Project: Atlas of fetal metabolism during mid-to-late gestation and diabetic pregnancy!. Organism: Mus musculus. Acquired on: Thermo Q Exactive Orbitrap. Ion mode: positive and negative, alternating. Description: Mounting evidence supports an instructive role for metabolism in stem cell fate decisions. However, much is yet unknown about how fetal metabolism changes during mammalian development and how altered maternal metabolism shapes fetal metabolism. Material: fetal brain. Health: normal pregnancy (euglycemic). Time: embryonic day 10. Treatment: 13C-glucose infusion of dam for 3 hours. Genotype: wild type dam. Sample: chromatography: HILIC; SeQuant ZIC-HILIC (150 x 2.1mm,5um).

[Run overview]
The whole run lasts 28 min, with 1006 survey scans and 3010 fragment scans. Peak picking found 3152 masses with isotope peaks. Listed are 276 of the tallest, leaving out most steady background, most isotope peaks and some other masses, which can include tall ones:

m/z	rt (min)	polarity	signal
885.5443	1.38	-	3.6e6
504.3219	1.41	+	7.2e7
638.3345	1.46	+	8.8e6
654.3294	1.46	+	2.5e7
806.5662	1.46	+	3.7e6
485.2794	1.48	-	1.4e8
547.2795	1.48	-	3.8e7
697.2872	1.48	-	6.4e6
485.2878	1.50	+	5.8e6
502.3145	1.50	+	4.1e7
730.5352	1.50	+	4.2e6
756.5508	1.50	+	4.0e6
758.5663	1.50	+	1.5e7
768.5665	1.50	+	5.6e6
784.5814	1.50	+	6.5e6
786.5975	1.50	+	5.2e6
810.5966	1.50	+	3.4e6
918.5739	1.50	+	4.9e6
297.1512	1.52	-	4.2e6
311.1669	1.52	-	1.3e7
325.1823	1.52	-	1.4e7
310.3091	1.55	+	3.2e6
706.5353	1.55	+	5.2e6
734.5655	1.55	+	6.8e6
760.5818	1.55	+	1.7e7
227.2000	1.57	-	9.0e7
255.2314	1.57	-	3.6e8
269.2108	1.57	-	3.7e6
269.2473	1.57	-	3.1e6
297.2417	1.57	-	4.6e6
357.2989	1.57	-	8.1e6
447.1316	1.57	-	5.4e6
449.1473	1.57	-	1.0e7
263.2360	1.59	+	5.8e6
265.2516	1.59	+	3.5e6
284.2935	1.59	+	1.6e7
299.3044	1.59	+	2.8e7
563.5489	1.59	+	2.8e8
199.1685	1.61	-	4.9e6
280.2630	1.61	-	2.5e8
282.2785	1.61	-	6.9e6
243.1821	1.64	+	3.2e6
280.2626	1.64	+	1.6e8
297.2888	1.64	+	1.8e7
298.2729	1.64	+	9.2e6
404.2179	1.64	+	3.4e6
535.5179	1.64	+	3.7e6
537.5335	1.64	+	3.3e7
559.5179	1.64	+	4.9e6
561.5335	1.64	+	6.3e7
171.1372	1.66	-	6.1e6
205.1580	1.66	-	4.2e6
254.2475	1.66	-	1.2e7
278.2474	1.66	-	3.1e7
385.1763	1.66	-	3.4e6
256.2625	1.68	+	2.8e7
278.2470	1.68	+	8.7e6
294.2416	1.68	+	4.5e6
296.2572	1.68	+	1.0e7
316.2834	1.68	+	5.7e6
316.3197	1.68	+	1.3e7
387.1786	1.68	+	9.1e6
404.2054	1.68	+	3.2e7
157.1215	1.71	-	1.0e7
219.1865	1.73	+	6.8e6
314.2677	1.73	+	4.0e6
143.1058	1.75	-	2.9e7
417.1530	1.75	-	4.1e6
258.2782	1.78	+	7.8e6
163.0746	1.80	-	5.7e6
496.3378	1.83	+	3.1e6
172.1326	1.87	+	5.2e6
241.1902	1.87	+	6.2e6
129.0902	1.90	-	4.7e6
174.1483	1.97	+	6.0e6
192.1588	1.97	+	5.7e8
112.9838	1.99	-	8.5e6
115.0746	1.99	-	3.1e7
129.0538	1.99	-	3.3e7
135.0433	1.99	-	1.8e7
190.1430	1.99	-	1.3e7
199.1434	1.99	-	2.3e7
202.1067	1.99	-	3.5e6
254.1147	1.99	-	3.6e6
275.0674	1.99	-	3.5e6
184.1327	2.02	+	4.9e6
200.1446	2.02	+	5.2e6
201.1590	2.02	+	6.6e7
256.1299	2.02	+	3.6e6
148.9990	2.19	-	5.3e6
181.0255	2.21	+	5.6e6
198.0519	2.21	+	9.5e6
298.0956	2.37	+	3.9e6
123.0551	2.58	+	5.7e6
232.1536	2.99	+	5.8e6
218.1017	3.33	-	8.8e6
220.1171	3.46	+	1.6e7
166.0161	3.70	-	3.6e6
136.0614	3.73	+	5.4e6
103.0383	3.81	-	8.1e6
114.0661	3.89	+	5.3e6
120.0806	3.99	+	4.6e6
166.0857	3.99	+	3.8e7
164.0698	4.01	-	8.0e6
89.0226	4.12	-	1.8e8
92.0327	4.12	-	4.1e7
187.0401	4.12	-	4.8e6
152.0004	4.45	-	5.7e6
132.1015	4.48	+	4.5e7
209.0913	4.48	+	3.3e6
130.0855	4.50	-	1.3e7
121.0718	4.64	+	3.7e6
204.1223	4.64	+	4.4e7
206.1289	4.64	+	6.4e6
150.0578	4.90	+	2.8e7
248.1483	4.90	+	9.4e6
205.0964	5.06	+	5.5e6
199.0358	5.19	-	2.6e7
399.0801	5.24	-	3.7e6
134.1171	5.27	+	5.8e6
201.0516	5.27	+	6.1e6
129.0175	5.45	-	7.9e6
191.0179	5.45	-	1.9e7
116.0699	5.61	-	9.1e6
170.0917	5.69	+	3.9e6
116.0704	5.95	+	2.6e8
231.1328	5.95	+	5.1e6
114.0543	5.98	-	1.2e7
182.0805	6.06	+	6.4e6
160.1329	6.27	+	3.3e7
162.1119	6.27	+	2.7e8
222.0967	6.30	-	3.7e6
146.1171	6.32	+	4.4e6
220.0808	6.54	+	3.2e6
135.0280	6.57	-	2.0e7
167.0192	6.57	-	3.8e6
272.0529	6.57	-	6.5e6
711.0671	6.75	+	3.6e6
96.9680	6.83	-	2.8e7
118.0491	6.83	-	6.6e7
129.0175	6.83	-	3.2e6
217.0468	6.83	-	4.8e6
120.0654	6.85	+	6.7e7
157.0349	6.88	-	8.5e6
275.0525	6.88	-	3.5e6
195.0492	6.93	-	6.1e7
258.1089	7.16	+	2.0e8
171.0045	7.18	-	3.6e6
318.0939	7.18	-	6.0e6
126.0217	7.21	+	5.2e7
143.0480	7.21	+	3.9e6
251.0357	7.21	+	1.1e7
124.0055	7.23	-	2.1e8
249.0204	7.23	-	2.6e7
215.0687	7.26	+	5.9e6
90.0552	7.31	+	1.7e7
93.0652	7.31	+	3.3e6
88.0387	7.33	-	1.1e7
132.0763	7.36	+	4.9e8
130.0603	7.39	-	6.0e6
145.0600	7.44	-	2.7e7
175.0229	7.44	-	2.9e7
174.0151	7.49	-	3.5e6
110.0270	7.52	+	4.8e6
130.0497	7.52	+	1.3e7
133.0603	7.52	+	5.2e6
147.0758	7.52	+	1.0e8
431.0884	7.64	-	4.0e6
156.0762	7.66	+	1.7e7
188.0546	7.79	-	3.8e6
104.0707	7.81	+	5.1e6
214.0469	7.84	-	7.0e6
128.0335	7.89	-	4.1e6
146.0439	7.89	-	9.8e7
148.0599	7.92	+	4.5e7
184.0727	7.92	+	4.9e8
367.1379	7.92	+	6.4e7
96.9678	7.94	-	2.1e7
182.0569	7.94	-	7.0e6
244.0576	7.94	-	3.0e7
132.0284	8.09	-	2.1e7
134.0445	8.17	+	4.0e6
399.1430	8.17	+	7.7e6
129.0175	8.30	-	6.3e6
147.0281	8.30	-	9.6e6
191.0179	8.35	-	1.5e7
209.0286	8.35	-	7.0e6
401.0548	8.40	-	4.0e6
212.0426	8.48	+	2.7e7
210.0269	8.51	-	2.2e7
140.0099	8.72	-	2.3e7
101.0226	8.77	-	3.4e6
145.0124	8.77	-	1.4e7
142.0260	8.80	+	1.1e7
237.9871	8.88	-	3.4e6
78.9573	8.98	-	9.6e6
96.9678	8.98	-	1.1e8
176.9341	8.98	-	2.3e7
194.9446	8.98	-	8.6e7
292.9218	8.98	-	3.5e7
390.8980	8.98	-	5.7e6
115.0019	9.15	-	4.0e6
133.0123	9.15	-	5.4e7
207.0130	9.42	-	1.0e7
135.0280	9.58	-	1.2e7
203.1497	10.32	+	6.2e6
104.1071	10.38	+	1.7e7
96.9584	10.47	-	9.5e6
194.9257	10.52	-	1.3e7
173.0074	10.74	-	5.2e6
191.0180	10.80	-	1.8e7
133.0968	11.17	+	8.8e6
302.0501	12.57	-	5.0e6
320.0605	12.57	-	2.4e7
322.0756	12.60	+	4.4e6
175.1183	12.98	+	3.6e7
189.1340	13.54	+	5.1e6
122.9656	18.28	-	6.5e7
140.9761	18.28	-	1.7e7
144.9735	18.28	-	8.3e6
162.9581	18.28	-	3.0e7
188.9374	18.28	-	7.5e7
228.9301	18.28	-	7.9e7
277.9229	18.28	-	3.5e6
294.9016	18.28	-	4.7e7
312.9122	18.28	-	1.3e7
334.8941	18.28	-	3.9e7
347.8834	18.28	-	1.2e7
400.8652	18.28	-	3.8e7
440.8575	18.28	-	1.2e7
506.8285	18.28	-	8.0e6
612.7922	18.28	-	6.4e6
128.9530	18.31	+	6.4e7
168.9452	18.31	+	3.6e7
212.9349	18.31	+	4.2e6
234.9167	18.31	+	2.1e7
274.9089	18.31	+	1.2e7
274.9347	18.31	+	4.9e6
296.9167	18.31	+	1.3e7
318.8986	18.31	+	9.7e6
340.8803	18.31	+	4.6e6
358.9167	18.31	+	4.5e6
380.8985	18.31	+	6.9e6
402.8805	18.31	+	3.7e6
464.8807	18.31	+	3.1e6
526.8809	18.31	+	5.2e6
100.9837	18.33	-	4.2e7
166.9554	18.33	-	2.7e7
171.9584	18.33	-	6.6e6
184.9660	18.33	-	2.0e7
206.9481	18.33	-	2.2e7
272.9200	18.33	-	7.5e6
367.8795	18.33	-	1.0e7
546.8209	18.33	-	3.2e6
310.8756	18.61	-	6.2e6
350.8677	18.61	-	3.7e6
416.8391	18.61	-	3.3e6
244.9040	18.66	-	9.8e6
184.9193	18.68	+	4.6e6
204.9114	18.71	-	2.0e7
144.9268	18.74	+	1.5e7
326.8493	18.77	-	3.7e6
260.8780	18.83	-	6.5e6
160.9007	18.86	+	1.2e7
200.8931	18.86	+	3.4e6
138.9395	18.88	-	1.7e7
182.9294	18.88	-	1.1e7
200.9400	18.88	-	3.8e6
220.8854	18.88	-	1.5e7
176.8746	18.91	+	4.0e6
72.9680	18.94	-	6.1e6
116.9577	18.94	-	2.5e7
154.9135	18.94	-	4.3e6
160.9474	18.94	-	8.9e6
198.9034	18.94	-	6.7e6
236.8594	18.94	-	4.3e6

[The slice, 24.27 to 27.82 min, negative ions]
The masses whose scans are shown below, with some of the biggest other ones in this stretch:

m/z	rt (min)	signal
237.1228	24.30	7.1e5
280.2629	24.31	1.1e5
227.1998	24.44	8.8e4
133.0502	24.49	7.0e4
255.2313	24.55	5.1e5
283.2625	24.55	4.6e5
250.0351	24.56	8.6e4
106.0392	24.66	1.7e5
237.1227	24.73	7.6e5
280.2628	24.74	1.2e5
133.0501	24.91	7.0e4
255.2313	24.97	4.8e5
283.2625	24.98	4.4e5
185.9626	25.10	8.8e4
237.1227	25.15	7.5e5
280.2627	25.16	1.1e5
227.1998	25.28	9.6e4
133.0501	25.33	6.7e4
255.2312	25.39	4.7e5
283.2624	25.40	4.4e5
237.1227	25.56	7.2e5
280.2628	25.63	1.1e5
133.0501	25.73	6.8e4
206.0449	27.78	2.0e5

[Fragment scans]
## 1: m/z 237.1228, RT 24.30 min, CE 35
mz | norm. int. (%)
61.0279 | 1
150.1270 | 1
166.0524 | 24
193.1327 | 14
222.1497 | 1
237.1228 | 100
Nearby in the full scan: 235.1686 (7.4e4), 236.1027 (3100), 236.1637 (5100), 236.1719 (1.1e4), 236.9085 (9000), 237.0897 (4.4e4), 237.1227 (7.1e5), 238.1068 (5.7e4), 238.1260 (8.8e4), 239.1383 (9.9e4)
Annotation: Ion formula probably C12H17N2O3-.

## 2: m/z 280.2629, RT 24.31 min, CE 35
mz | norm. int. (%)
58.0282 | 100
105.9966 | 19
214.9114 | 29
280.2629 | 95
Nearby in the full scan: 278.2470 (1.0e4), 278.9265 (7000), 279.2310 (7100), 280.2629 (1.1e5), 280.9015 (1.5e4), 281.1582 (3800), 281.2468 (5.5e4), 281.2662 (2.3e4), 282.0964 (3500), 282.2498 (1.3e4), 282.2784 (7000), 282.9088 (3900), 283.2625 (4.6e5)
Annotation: Ion formula probably C18H34NO-.

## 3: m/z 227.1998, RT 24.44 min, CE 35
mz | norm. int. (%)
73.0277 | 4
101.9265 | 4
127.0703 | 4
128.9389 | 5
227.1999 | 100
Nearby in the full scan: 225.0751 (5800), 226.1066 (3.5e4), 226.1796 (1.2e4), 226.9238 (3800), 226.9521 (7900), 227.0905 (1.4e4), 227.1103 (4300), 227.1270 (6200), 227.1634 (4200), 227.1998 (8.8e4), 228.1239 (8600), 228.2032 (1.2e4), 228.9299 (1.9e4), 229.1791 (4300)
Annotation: Ion formula probably C14H27O2-. A better scan would help confirm this.

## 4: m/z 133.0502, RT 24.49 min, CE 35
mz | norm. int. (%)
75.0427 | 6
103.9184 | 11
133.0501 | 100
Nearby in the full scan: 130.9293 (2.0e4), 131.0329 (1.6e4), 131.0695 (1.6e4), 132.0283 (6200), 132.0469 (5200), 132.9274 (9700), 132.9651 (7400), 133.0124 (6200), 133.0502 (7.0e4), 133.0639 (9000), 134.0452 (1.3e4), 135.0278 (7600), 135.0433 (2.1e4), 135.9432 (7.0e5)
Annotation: Ion formula probably C5H9O4-. A better scan would help confirm this.

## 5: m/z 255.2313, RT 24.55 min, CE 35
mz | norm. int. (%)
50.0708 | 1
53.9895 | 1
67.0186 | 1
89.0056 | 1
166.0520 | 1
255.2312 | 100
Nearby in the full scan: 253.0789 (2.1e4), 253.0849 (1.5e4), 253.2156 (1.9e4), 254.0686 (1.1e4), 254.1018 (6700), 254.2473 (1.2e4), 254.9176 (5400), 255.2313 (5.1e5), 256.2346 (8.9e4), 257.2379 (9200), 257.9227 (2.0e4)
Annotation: Ion formula probably C16H31O2-.

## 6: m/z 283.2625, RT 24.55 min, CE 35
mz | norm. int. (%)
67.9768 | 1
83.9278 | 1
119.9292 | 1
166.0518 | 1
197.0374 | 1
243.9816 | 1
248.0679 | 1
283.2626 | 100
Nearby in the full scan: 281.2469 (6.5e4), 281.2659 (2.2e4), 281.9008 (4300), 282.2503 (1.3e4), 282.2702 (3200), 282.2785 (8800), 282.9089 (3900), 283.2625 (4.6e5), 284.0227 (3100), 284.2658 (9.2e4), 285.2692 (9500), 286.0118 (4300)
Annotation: Ion formula probably C18H35O2-.

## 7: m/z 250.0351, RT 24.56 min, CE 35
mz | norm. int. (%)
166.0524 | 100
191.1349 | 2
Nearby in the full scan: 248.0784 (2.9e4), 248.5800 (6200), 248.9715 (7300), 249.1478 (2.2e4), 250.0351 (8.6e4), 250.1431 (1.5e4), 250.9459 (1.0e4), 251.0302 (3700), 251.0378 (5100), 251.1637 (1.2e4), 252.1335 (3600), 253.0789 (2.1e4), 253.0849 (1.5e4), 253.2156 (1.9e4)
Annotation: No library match. Candidate ion formulas, none certain: C8H9FNO7- 0.99. The first would be C8H10FNO7 as [M-H]-.

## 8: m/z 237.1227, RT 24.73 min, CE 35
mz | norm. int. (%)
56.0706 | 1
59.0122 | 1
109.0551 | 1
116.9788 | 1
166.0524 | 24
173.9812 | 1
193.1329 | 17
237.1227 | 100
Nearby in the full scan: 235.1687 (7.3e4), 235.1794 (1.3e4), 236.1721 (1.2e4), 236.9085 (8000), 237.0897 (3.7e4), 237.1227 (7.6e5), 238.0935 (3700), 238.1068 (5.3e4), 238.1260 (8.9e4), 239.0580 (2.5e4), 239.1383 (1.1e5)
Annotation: Ion formula probably C12H17N2O3-. A better scan would help confirm this.

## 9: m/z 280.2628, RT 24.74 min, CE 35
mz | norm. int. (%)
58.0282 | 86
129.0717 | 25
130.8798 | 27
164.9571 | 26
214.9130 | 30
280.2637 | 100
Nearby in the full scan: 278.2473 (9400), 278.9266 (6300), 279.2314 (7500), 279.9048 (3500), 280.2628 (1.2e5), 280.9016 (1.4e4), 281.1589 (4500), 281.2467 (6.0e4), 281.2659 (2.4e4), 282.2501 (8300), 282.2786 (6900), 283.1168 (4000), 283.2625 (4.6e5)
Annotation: Ion formula probably C18H34NO-.

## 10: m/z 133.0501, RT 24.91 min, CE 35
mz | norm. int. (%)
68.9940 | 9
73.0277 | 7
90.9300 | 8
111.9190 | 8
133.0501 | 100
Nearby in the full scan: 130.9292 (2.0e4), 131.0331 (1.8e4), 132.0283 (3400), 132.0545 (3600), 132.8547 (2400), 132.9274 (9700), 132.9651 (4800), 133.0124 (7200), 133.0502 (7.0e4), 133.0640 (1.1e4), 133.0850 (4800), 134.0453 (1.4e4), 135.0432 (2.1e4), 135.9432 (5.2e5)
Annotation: Ion formula probably C5H9O4-.

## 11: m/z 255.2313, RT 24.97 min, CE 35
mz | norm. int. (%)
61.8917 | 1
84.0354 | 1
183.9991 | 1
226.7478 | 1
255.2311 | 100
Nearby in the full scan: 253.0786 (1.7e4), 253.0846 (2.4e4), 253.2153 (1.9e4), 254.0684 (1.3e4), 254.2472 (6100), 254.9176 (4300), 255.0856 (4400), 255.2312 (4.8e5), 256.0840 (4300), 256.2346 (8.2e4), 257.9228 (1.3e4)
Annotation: Ion formula probably C16H31O2-.

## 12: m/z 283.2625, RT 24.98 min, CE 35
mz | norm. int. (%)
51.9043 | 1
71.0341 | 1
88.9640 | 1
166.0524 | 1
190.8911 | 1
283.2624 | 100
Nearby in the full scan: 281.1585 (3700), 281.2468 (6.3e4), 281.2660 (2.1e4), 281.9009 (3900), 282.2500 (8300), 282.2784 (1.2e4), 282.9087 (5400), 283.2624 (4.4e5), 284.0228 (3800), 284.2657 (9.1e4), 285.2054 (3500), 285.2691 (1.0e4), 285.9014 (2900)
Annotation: Ion formula probably C18H35O2-.

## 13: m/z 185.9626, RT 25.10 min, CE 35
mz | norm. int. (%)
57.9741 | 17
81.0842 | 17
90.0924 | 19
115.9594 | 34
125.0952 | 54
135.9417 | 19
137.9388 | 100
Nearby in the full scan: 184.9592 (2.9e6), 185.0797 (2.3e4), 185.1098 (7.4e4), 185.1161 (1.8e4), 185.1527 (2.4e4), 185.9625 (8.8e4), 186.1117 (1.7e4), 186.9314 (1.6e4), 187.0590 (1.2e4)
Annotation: Reads as inorganic or metal-containing ion.

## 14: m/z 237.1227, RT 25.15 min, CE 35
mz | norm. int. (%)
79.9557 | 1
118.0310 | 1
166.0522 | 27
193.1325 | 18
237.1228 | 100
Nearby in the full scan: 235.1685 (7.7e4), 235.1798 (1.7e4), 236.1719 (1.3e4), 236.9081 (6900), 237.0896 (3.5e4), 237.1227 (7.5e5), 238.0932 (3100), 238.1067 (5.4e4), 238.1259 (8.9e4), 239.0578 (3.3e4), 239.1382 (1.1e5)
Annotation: Ion formula probably C12H17N2O3-. A better scan would help confirm this.
Assigned peaks:
118.0310 C7H4NO-
166.0522 C8H8NO3- (loss of C4H9N)
237.1228 C12H17N2O3- (precursor)

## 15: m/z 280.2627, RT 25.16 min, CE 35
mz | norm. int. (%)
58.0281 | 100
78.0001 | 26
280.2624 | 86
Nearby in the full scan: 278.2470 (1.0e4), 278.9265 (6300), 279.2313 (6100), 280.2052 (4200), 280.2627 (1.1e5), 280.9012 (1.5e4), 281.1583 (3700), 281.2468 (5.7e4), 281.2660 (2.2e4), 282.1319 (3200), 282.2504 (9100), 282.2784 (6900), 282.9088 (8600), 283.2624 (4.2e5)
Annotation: Ion formula probably C18H34NO-. A better scan would help confirm this. Much of the strong signal is not assigned to this ion.

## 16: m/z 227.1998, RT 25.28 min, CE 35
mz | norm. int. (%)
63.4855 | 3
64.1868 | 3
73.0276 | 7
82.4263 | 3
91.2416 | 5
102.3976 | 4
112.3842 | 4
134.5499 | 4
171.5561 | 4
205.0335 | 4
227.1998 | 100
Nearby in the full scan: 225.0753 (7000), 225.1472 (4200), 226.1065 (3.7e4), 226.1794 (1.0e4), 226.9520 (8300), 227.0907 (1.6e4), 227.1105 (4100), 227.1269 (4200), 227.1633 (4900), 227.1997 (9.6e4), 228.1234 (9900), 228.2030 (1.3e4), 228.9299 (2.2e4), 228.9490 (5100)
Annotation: Ion formula probably C14H27O2-. A better scan would help confirm this.

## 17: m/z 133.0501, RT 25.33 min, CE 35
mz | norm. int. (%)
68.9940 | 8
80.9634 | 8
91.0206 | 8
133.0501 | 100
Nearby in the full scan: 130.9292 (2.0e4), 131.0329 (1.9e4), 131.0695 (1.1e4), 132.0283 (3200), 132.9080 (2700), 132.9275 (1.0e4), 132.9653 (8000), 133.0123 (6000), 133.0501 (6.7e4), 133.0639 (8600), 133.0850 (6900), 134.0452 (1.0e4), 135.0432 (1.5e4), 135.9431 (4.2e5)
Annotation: Ion formula probably C5H9O4-. A better scan would help confirm this.

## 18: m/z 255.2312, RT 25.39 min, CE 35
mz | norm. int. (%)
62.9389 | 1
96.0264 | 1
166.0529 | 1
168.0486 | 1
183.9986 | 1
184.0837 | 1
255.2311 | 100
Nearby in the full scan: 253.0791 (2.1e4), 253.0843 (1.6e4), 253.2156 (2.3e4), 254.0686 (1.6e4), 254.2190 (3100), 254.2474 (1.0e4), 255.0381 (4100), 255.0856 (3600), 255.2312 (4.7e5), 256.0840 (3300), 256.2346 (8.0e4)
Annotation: Ion formula probably C16H31O2-.

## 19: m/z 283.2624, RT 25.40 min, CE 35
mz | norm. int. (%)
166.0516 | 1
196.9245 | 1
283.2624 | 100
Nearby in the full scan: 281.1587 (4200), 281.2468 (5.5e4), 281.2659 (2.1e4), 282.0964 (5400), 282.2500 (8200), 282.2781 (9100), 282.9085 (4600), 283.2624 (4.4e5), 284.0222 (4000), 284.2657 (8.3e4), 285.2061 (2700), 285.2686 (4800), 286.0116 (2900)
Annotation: Ion formula probably C18H35O2-. A better scan would help confirm this.

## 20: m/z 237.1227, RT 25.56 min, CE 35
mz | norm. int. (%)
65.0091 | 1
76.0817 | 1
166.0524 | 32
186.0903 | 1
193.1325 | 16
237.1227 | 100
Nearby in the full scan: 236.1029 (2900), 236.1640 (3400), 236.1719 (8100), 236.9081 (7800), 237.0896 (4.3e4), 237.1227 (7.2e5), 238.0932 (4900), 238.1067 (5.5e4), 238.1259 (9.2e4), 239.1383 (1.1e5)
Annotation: Ion formula probably C12H17N2O3-. A better scan would help confirm this.

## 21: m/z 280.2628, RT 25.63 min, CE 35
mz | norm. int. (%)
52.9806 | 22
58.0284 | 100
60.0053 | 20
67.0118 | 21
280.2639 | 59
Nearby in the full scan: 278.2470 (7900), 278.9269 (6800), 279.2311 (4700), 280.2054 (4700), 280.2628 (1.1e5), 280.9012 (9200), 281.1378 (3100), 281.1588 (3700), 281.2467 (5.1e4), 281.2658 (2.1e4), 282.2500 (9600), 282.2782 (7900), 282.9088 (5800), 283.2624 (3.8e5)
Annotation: Likely formula C18H35NO ([M-H]-, ion C18H34NO-).

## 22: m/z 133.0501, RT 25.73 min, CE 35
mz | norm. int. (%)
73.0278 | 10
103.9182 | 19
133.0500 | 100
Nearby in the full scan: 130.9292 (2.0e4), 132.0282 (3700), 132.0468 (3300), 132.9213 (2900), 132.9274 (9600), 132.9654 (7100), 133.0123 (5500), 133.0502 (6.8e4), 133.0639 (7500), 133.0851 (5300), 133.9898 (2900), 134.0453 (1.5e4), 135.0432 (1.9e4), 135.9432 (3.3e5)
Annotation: Ion formula probably C5H9O4-.

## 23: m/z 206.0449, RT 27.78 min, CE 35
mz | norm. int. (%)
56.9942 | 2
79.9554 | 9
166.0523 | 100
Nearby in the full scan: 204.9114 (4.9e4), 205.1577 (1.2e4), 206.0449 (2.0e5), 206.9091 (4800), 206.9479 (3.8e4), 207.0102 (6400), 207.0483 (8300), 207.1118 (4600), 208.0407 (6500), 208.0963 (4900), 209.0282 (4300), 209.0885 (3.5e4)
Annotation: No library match. Candidate ion formulas, none certain: C10H8NO4- 0.90. The first would be C10H9NO4 as [M-H]-.

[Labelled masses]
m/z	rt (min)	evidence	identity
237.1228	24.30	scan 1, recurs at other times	tentatively C12H17N2O3- (perhaps background, or a peak's tail)
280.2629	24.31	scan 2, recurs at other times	tentatively C18H34NO- (perhaps background, or a peak's tail)
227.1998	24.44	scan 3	tentatively C14H27O2-
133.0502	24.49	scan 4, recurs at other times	tentatively C5H9O4- (perhaps background, or a peak's tail)
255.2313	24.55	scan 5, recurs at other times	tentatively C16H31O2- (perhaps background, or a peak's tail)
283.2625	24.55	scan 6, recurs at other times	tentatively C18H35O2- (perhaps background, or a peak's tail)
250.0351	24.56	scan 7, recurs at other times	unknown (perhaps background, or a peak's tail)
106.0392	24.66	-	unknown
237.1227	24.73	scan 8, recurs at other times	tentatively C12H17N2O3- (perhaps background, or a peak's tail)
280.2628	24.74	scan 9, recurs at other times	tentatively C18H34NO- (perhaps background, or a peak's tail)
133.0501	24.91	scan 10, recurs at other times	tentatively C5H9O4- (perhaps background, or a peak's tail)
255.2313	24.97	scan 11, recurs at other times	tentatively C16H31O2- (perhaps background, or a peak's tail)
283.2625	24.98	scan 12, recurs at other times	tentatively C18H35O2- (perhaps background, or a peak's tail)
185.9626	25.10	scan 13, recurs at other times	probably an inorganic or metal-containing ion (perhaps background, or a peak's tail)
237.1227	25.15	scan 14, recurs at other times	tentatively C12H17N2O3- (perhaps background, or a peak's tail)
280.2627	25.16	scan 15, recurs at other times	tentatively C18H34NO- (the spectrum may be mixed) (perhaps background, or a peak's tail)
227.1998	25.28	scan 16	tentatively C14H27O2-
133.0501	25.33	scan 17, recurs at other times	tentatively C5H9O4- (perhaps background, or a peak's tail)
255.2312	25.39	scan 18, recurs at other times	tentatively C16H31O2- (perhaps background, or a peak's tail)
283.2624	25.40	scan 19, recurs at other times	tentatively C18H35O2- (perhaps background, or a peak's tail)
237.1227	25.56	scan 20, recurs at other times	tentatively C12H17N2O3- (perhaps background, or a peak's tail)
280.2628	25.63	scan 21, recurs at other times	probably C18H35NO [M-H]- (perhaps background, or a peak's tail)
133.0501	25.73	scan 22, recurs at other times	tentatively C5H9O4- (perhaps background, or a peak's tail)
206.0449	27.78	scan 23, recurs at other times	unknown (perhaps background, or a peak's tail)